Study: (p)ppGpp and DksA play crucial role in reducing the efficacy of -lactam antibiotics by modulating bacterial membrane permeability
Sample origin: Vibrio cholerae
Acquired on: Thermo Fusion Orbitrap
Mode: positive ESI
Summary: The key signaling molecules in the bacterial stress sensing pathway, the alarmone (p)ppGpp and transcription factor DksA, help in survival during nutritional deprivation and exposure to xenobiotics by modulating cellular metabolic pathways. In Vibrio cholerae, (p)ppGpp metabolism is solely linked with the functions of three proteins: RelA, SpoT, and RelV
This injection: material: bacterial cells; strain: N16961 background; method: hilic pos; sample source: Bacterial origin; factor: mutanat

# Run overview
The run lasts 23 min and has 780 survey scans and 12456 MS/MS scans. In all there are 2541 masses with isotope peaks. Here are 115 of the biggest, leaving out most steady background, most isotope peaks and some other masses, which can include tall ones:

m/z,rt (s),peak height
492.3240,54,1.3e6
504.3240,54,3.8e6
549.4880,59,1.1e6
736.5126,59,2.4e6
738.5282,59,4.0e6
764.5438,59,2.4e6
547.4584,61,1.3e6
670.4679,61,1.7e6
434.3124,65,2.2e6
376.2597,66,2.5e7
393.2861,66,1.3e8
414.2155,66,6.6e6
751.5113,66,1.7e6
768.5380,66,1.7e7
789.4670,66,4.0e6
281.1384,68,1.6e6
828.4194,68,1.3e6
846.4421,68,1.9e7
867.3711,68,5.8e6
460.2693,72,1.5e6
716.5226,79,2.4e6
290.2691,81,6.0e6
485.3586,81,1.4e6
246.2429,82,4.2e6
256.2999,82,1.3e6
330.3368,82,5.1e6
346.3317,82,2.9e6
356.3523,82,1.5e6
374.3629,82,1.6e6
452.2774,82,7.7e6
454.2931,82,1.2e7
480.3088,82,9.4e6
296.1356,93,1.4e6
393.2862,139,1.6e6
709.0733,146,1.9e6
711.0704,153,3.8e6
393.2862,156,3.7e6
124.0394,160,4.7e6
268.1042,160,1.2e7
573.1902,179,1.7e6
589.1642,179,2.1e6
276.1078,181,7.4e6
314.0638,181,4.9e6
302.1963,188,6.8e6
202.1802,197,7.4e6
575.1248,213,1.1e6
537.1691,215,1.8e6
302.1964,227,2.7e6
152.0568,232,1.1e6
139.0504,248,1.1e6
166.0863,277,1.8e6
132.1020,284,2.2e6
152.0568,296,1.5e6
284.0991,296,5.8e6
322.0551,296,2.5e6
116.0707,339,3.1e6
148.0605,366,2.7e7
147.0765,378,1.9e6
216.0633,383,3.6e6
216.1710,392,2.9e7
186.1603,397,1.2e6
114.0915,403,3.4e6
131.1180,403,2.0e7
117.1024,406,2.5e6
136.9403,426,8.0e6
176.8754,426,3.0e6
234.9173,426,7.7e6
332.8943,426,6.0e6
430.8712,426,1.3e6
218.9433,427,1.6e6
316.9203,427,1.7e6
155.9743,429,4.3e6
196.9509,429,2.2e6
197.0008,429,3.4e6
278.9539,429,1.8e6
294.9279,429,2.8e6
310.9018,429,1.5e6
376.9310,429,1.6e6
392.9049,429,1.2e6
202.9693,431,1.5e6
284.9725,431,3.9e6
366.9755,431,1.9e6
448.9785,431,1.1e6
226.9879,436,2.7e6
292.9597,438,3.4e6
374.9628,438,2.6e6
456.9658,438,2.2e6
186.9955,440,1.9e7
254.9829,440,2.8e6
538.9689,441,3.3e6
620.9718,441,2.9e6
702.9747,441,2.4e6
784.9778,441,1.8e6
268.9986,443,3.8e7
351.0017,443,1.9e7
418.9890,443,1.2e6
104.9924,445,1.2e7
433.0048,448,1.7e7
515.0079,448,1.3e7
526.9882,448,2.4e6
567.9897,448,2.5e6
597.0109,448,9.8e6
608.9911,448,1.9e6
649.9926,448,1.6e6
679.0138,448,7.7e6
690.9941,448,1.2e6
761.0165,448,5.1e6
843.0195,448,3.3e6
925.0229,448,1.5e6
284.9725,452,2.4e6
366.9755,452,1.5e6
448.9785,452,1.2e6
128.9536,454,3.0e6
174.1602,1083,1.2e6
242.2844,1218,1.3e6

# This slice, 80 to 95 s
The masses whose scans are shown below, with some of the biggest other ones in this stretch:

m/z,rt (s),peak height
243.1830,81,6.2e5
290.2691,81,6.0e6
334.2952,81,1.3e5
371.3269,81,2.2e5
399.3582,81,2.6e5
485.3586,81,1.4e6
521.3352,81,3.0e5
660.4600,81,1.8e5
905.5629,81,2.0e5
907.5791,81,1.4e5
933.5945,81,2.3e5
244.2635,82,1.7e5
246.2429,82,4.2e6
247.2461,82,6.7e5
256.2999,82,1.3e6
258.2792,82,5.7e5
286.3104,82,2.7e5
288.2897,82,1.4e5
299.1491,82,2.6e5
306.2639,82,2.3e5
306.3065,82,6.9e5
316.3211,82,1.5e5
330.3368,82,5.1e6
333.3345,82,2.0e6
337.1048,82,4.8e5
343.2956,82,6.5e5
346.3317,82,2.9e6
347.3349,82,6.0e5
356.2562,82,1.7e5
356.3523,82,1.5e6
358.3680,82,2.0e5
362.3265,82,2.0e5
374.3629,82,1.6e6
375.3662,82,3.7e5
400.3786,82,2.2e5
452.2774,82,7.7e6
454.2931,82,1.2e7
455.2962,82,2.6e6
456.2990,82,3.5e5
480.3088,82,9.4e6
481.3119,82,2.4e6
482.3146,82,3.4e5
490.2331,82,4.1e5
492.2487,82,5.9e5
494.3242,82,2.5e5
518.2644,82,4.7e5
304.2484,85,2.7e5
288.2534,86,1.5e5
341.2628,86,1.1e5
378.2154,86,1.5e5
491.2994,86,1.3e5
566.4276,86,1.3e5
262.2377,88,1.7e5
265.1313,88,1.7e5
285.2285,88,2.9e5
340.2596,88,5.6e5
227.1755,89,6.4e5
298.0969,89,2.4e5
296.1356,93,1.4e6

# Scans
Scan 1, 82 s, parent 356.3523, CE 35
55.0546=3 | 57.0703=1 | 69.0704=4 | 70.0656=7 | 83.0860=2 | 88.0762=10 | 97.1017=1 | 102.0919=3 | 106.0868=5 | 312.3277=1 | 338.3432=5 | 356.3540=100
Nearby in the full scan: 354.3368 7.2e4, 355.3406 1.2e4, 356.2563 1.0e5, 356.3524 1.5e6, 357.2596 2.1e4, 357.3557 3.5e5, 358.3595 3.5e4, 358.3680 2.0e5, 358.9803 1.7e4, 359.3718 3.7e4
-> [M+H]+ of C22H45NO2; probably n-oleyldiethanolamine, CCCCCCCCC=CCCCCCCCCN(CCO)CCO or a near isomer.
Peak assignments:
- m/z 55.0546 C4H7+
- m/z 57.0703 C4H9+
- m/z 69.0704 C5H9+
- m/z 70.0656 C4H8N+
- m/z 83.0860 C6H11+
- m/z 88.0762 C4H10NO+
- m/z 97.1017 C7H13+
- m/z 102.0919 C5H12NO+
- m/z 106.0868 C4H12NO2+
- m/z 312.3277 C20H42NO+
- m/z 338.3432 C22H44NO+
- m/z 356.3540 precursor

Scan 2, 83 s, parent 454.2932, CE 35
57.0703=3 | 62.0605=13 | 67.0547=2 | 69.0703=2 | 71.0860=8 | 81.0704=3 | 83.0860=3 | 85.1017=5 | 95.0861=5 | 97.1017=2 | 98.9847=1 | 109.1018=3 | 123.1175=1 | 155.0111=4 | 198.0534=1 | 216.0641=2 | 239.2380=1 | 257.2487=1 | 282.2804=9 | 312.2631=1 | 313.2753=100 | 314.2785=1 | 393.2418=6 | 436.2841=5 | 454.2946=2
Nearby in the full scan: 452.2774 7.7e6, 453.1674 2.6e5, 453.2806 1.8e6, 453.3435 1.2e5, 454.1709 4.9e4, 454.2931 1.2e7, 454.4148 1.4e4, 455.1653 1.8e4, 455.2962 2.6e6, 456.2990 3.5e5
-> LPE 16:0, C21H44NO7P, [M+H]+; lysophosphatidylethanolamine by its class-specific fragments.
Peak assignments:
- m/z 62.0605 C2H8NO+
- m/z 71.0860 C5H11+
- m/z 85.1017 C6H13+
- m/z 95.0861 C7H11+
- m/z 155.0111 C3H8O5P+
- m/z 282.2804 C18H36NO+
- m/z 313.2753 C19H37O3+
- m/z 393.2418 C19H38O6P+
- m/z 436.2841 C21H43NO6P+
- m/z 454.2946 precursor

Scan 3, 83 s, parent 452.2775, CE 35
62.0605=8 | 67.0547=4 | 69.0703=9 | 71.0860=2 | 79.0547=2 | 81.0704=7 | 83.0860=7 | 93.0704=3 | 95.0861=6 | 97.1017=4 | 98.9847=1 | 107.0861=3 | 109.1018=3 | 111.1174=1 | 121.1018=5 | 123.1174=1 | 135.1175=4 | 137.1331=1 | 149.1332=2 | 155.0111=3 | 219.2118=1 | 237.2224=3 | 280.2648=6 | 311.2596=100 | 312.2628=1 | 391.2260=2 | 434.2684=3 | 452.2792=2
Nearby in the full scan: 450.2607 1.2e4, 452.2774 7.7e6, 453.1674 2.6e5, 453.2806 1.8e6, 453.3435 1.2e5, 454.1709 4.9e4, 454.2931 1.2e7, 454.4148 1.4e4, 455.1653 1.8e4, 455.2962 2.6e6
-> [M+H]+ of LPE 16:1, C21H42NO7P (rule-based lipid annotation).
Peak assignments:
- m/z 62.0605 C2H8NO+
- m/z 67.0547 C5H7+
- m/z 69.0703 C5H9+
- m/z 81.0704 C6H9+
- m/z 83.0860 C6H11+
- m/z 95.0861 C7H11+
- m/z 97.1017 C7H13+
- m/z 121.1018 C9H13+
- m/z 280.2648 C18H34NO+
- m/z 311.2596 C19H35O3+
- m/z 452.2792 precursor

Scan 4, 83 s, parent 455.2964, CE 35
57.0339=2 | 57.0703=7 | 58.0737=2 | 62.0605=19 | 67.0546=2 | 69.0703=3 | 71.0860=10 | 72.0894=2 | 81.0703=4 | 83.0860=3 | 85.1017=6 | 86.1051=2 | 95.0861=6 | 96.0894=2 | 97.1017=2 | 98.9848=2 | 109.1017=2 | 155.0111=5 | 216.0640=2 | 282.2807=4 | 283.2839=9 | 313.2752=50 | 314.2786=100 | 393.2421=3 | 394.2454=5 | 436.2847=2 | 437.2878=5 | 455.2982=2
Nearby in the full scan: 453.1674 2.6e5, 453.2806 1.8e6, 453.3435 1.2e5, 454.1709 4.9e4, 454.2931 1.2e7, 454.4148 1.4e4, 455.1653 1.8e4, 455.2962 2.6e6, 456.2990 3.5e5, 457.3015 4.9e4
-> The ion is C21H45NO7P+. The selected precursor is its M+1 isotope peak.

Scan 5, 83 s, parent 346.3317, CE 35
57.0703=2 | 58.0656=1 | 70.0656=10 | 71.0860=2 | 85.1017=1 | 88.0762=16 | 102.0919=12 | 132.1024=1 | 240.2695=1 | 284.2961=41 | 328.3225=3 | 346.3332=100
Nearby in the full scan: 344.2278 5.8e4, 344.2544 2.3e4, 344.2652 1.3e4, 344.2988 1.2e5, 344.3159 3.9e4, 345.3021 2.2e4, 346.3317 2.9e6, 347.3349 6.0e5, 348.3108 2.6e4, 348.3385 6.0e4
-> Tentatively 2-[2-(2-hydroxyethoxy)ethyl-tetradecylamino]ethanol, CCCCCCCCCCCCCCN(CCO)CCOCCO or a related isomer (C20H43NO3, [M+H]+).
Peak assignments:
- m/z 57.0703 C4H9+
- m/z 70.0656 C4H8N+
- m/z 71.0860 C5H11+
- m/z 88.0762 C4H10NO+
- m/z 102.0919 C5H12NO+
- m/z 284.2961 C18H38NO+
- m/z 328.3225 C20H42NO2+
- m/z 346.3332 precursor

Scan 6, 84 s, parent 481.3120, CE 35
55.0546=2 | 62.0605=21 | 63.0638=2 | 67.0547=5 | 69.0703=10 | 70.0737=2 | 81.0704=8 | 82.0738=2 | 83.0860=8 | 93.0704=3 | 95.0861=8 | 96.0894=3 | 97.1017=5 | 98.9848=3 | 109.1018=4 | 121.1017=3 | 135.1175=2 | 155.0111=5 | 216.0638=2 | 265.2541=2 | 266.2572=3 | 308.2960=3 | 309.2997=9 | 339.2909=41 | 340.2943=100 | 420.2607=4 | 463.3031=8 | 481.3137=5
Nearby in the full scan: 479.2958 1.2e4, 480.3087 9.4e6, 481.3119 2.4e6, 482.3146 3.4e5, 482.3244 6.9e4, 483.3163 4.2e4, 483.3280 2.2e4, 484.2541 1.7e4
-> The ion is C23H47NO7P+. The selected precursor is its M+1 isotope peak.

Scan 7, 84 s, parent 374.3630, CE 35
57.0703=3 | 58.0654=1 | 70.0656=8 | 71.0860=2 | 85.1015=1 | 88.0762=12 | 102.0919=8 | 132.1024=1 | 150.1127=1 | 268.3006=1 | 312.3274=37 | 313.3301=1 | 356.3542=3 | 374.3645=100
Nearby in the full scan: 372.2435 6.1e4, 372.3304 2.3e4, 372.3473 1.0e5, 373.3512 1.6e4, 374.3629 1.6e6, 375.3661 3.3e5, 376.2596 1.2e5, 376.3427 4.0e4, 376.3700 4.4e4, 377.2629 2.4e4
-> Tentatively 2-[hexadecyl-[2-(2-hydroxyethoxy)ethyl]amino]ethanol, CCCCCCCCCCCCCCCCN(CCO)CCOCCO or a related isomer (C22H47NO3, [M+H]+).
Peak assignments:
- m/z 57.0703 C4H9+
- m/z 70.0656 C4H8N+
- m/z 71.0860 C5H11+
- m/z 88.0762 C4H10NO+
- m/z 102.0919 C5H12NO+
- m/z 312.3274 C20H42NO+
- m/z 356.3542 C22H46NO2+
- m/z 374.3645 precursor

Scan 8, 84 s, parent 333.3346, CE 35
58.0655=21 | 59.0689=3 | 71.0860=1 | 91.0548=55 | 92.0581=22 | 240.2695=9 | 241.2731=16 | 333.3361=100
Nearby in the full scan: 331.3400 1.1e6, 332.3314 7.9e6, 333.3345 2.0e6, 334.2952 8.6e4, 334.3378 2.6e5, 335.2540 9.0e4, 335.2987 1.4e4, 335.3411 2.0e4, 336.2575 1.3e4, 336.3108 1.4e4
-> [M]+ of C23H42N; probably Benzyl-dimethyl-tetradecylammonium, CCCCCCCCCCCCCC[N+](C)(C)Cc1ccccc1 or a near isomer. Class: Benzene and substituted derivatives. The selected precursor is its M+1 isotope peak.

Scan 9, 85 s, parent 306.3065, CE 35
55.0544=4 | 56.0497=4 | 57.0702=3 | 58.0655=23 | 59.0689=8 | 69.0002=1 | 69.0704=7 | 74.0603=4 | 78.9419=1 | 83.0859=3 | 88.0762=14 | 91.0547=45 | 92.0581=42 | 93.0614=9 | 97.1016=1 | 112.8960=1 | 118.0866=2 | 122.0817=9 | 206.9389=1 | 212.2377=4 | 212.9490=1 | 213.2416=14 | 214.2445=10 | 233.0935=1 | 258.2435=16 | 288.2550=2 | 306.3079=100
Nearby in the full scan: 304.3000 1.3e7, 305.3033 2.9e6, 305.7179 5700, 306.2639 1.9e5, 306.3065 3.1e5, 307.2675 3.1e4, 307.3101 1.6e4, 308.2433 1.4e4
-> Tentative composition C21H38N+. The selected precursor is its M+2 isotope peak.

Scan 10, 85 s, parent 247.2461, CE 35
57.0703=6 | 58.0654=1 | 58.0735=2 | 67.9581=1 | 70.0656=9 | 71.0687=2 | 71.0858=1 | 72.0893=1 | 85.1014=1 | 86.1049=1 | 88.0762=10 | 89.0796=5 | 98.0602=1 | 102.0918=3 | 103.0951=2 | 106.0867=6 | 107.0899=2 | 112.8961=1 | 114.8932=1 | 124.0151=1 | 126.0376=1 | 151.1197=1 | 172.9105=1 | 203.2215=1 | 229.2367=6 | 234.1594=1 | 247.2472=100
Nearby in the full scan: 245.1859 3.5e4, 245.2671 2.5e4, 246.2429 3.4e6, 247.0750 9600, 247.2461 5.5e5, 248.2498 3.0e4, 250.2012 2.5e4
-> The ion is C14H32NO2+. The selected precursor is its M+1 isotope peak.

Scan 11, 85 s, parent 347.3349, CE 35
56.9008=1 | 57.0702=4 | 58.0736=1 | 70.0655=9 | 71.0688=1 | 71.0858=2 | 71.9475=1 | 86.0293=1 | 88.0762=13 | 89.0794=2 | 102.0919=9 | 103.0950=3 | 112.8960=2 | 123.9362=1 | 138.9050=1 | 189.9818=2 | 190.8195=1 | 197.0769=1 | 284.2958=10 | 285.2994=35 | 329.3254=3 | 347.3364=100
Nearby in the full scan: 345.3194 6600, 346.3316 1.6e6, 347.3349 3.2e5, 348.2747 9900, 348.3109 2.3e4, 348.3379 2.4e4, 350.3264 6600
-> The ion is C20H44NO3+. Class: Organonitrogen compounds. The selected precursor is its M+1 isotope peak.

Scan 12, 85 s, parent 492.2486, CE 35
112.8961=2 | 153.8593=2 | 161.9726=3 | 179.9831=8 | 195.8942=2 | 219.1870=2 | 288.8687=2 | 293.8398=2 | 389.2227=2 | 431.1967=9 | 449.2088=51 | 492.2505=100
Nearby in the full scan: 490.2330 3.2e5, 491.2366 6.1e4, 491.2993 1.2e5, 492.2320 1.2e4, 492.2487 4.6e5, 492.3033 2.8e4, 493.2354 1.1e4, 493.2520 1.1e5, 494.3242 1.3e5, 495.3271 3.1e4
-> Elutes with scan 2, and the two masses fit one molecule, C21H44NO7P, as [M+H]+ there and [M+K]+ here. Tentatively the lipid LPE 16:0 (C21H44NO7P, [M+K]+). Another ion of the same compound would help confirm this.
Peak assignments:
- m/z 161.9726 C2H6KNO3P+
- m/z 179.9831 C2H8KNO4P+
- m/z 431.1967 C19H37KO6P+
- m/z 449.2088 C19H39KO7P+
- m/z 492.2505 precursor

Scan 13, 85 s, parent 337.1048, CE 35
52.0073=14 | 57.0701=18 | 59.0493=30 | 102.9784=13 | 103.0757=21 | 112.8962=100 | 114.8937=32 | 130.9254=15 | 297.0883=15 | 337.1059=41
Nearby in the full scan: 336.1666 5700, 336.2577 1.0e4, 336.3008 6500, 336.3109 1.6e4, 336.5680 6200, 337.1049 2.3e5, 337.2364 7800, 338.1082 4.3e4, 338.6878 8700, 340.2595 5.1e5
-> The ion is C15H22KO6+. Another ion of the same compound would help confirm this. Much of the strong signal is not assigned to this ion.

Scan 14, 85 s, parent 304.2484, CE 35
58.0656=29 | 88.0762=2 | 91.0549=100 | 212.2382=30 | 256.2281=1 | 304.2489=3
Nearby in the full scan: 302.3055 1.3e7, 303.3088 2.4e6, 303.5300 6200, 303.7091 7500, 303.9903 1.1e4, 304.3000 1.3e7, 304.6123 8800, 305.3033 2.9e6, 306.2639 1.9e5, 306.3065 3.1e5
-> Formula candidates: C16H34NO4+, score 0.95. Under C16H34NO4+: assigned product ions: 212.2382 C14H30N+, 91.0549 C7H7+, 58.0656 C3H8N+. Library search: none. The spectrum may be mixed.

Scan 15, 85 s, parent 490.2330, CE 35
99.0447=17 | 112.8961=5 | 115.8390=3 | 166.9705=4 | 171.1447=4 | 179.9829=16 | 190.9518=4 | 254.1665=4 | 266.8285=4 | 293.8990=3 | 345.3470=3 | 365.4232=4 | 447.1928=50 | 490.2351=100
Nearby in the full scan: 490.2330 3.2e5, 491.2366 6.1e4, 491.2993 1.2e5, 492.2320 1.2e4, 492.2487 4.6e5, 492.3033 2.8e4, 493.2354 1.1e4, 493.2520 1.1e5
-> Comes out with scan 3, and the two masses fit one molecule, C21H42NO7P, as [M+H]+ there and [M+K]+ here. Tentatively the lipid LPE 16:1 (C21H42NO7P, [M+K]+). Another ion of the same compound would help confirm this.
Peak assignments:
- m/z 99.0447 C5H7O2+
- m/z 179.9829 C2H8KNO4P+
- m/z 190.9518 C3H5KO5P+
- m/z 447.1928 C19H37KO7P+
- m/z 490.2351 precursor

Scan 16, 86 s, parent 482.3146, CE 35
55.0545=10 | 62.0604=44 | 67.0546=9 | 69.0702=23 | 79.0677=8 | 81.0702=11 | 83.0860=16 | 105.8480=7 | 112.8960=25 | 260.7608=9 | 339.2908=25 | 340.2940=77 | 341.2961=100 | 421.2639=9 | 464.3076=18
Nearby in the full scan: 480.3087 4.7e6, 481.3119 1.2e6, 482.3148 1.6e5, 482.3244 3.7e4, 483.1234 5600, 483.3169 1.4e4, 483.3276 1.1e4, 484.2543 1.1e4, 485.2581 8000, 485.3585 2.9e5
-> Tentative composition C23H47NO7P+. The selected precursor is its M+2 isotope peak.

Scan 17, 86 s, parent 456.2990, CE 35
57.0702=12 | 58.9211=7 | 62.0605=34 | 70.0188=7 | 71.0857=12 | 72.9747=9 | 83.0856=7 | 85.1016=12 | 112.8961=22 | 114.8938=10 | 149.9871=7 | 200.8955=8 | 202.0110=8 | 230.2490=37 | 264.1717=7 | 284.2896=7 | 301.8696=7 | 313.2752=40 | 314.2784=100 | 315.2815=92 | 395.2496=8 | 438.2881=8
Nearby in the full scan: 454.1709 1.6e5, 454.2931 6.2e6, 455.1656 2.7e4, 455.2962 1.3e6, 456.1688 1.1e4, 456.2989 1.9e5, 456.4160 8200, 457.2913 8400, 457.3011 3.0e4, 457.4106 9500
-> Mass differences fit C2H8NO4P to 315.2815. No formula scored well. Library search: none.

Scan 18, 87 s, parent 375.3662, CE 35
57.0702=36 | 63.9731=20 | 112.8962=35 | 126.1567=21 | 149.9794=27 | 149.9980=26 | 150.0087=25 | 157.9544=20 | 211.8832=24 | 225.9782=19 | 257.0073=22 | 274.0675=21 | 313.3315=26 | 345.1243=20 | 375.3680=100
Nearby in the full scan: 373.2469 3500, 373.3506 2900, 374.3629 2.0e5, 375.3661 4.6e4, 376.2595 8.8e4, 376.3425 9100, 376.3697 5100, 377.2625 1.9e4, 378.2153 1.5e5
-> Tentative composition C22H48NO3+. The selected precursor is its M+1 isotope peak.

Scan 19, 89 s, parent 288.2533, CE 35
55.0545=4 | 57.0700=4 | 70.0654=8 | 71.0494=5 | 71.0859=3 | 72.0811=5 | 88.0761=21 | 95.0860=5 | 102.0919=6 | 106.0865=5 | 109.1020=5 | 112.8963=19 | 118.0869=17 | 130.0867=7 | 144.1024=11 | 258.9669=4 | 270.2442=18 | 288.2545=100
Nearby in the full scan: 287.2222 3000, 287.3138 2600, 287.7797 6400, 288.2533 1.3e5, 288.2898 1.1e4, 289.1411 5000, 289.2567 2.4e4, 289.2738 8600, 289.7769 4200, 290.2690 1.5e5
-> C16H34NO3+; most likely C16H33NO3 as [M+H]+. No structure assigned.
Peak assignments:
- m/z 55.0545 C4H7+
- m/z 57.0700 C4H9+
- m/z 70.0654 C4H8N+
- m/z 71.0494 C4H7O+
- m/z 71.0859 C5H11+
- m/z 72.0811 C4H10N+
- m/z 88.0761 C4H10NO+
- m/z 95.0860 C7H11+
- m/z 102.0919 C5H12NO+
- m/z 106.0865 C4H12NO2+
- m/z 109.1020 C8H13+
- m/z 118.0869 C5H12NO2+
- m/z 130.0867 C6H12NO2+
- m/z 144.1024 C7H14NO2+
- m/z 270.2442 C16H32NO2+
- m/z 288.2545 precursor

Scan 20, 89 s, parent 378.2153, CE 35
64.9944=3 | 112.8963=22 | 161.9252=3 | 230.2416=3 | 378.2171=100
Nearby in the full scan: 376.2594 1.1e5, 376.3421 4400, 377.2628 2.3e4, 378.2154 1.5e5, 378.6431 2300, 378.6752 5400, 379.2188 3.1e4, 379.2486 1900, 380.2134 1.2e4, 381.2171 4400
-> The ion is C18H33KN3O3+. Another ion of the same compound would help confirm this.

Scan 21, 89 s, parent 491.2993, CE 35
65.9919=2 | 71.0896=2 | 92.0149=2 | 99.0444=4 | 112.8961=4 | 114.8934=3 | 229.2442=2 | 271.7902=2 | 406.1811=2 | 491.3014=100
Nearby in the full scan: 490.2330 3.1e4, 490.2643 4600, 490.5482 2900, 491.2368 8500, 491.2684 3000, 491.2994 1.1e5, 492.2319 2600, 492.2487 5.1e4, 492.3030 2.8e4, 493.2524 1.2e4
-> Tentative composition C24H44KN4O4+. Another ion of the same compound would help confirm this.

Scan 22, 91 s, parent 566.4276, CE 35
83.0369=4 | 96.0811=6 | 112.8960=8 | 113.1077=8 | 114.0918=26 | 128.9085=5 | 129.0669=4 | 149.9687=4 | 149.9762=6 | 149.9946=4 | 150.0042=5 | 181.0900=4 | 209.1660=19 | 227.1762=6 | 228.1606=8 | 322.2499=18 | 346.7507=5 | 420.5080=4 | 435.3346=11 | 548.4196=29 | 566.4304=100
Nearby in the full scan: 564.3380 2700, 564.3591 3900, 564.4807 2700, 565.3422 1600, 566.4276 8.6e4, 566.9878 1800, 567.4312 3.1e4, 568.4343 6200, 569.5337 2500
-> [M+H]+ of C30H55N5O5; best candidate, uncertain: O=C1CCCCCNC(=O)CCCCCNC(=O)CCCCCNC(=O)CCCCCNC(=O)CCCCCN1.
Peak assignments:
- m/z 96.0811 C6H10N+
- m/z 113.1077 C6H13N2+
- m/z 114.0918 C6H12NO+
- m/z 129.0669 C5H9N2O2+
- m/z 181.0900 C13H11N+•
- m/z 209.1660 C12H21N2O+
- m/z 227.1762 C12H23N2O2+
- m/z 228.1606 C12H22NO3+
- m/z 322.2499 C18H32N3O2+
- m/z 435.3346 C24H43N4O3+
- m/z 548.4196 C30H54N5O4+
- m/z 566.4304 precursor
Structure candidates for C30H55N5O5 [M+H]+, most likely first:
- O=C1CCCCCNC(=O)CCCCCNC(=O)CCCCCNC(=O)CCCCCNC(=O)CCCCCN1, p=0.54
- something else, p=0.46

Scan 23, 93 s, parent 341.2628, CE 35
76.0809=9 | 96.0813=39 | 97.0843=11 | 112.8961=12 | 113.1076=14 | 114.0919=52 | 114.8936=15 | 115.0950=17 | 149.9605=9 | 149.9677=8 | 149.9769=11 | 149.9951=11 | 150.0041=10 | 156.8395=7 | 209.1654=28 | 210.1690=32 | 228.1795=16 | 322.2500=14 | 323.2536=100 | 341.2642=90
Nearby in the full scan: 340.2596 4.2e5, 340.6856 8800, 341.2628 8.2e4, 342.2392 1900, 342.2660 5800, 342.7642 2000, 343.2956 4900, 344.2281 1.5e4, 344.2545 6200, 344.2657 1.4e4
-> The ion is C18H34N3O3+. The selected precursor is its M+1 isotope peak.

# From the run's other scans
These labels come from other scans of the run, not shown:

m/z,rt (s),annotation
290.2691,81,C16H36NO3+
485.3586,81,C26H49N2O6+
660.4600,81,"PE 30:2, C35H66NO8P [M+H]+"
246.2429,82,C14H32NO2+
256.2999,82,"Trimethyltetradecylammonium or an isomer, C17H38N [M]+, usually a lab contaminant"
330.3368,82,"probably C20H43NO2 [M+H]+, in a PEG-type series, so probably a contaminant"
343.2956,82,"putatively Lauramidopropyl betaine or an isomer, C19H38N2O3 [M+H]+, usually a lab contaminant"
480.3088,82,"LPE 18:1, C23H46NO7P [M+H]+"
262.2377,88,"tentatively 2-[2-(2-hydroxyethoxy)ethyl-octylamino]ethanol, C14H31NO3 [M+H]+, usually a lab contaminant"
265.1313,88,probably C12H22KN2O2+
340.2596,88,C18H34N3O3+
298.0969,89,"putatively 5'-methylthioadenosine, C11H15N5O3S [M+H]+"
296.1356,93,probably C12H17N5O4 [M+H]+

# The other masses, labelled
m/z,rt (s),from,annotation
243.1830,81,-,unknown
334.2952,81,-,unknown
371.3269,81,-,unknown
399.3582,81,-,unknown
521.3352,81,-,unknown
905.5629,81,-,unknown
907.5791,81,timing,probably [2M+H]+ of the molecule that gives 454.2931 (LPE 16:0)
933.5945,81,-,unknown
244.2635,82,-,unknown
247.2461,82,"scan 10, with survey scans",probably an isotope peak of 246.2429
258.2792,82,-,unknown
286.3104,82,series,"likely a PEG-type polymer or detergent, in a series with steps of C2H4O"
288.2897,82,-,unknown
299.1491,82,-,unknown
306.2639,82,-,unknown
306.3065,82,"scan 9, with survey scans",probably an isotope peak of 304.3000
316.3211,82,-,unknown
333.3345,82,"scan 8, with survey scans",probably an isotope peak of 330.3368
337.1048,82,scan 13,probably C15H22KO6+ (the spectrum may be mixed)
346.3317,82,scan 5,"tentatively 2-[2-(2-hydroxyethoxy)ethyl-tetradecylamino]ethanol or an isomer, C20H43NO3 [M+H]+, usually a lab contaminant"
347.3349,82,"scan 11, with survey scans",probably an isotope peak of 346.3317
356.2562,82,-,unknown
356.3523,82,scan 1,"likely n-oleyldiethanolamine or an isomer, C22H45NO2 [M+H]+, usually a lab contaminant"
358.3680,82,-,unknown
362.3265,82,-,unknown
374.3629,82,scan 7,"tentatively 2-[hexadecyl-[2-(2-hydroxyethoxy)ethyl]amino]ethanol or an isomer, C22H47NO3 [M+H]+, usually a lab contaminant"
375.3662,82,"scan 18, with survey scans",probably an isotope peak of 374.3629
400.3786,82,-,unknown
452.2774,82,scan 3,"LPE 16:1, C21H42NO7P [M+H]+"
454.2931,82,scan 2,"LPE 16:0, C21H44NO7P [M+H]+"
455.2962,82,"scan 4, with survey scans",probably an isotope peak of 454.2931
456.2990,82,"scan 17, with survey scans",probably an isotope peak of 454.2931
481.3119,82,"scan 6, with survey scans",probably an isotope peak of 480.3088
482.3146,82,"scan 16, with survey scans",probably an isotope peak of 480.3088
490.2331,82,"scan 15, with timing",probably [M+K]+ of the molecule that gives 452.2774 (LPE 16:1)
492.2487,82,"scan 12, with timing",probably [M+K]+ of the molecule that gives 454.2931 (LPE 16:0)
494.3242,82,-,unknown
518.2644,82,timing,probably [M+K]+ of the molecule that gives 480.3088 (LPE 18:1)
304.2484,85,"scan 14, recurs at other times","unknown (perhaps background, or a peak's tail)"
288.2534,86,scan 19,probably C16H33NO3 [M+H]+
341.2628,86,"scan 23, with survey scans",probably an isotope peak of 340.2596
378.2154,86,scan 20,probably C18H33KN3O3+
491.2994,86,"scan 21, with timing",probably [2M+K]+ of the molecule that gives 265.1313 (C12H22N2O2)
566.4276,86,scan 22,"tentatively O=C1CCCCCNC(=O)CCCCCNC(=O)CCCCCNC(=O)CCCCCNC(=O)CCCCCN1, C30H55N5O5 [M+H]+, usually a lab contaminant"
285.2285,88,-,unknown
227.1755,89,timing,probably [M+H]+ of the molecule that gives 265.1313 (C12H22N2O2)

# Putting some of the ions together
- At 82 s, 3 masses probably come from one molecule, LPE 16:0 (C21H44NO7P): 454.2931 [M+H]+, 492.2487 [M+K]+ and 907.5791 [2M+H]+.
- At 82 s, 2 masses probably come from one molecule, LPE 16:1 (C21H42NO7P): 452.2774 [M+H]+ and 490.2331 [M+K]+.
- At 82 s, 2 masses probably come from one molecule, LPE 18:1 (C23H46NO7P): 480.3088 [M+H]+ and 518.2644 [M+K]+.
- At 88 s, 3 masses probably come from one molecule, C12H22N2O2: 265.1313 [M+K]+, 227.1755 [M+H]+ and 491.2994 [2M+K]+.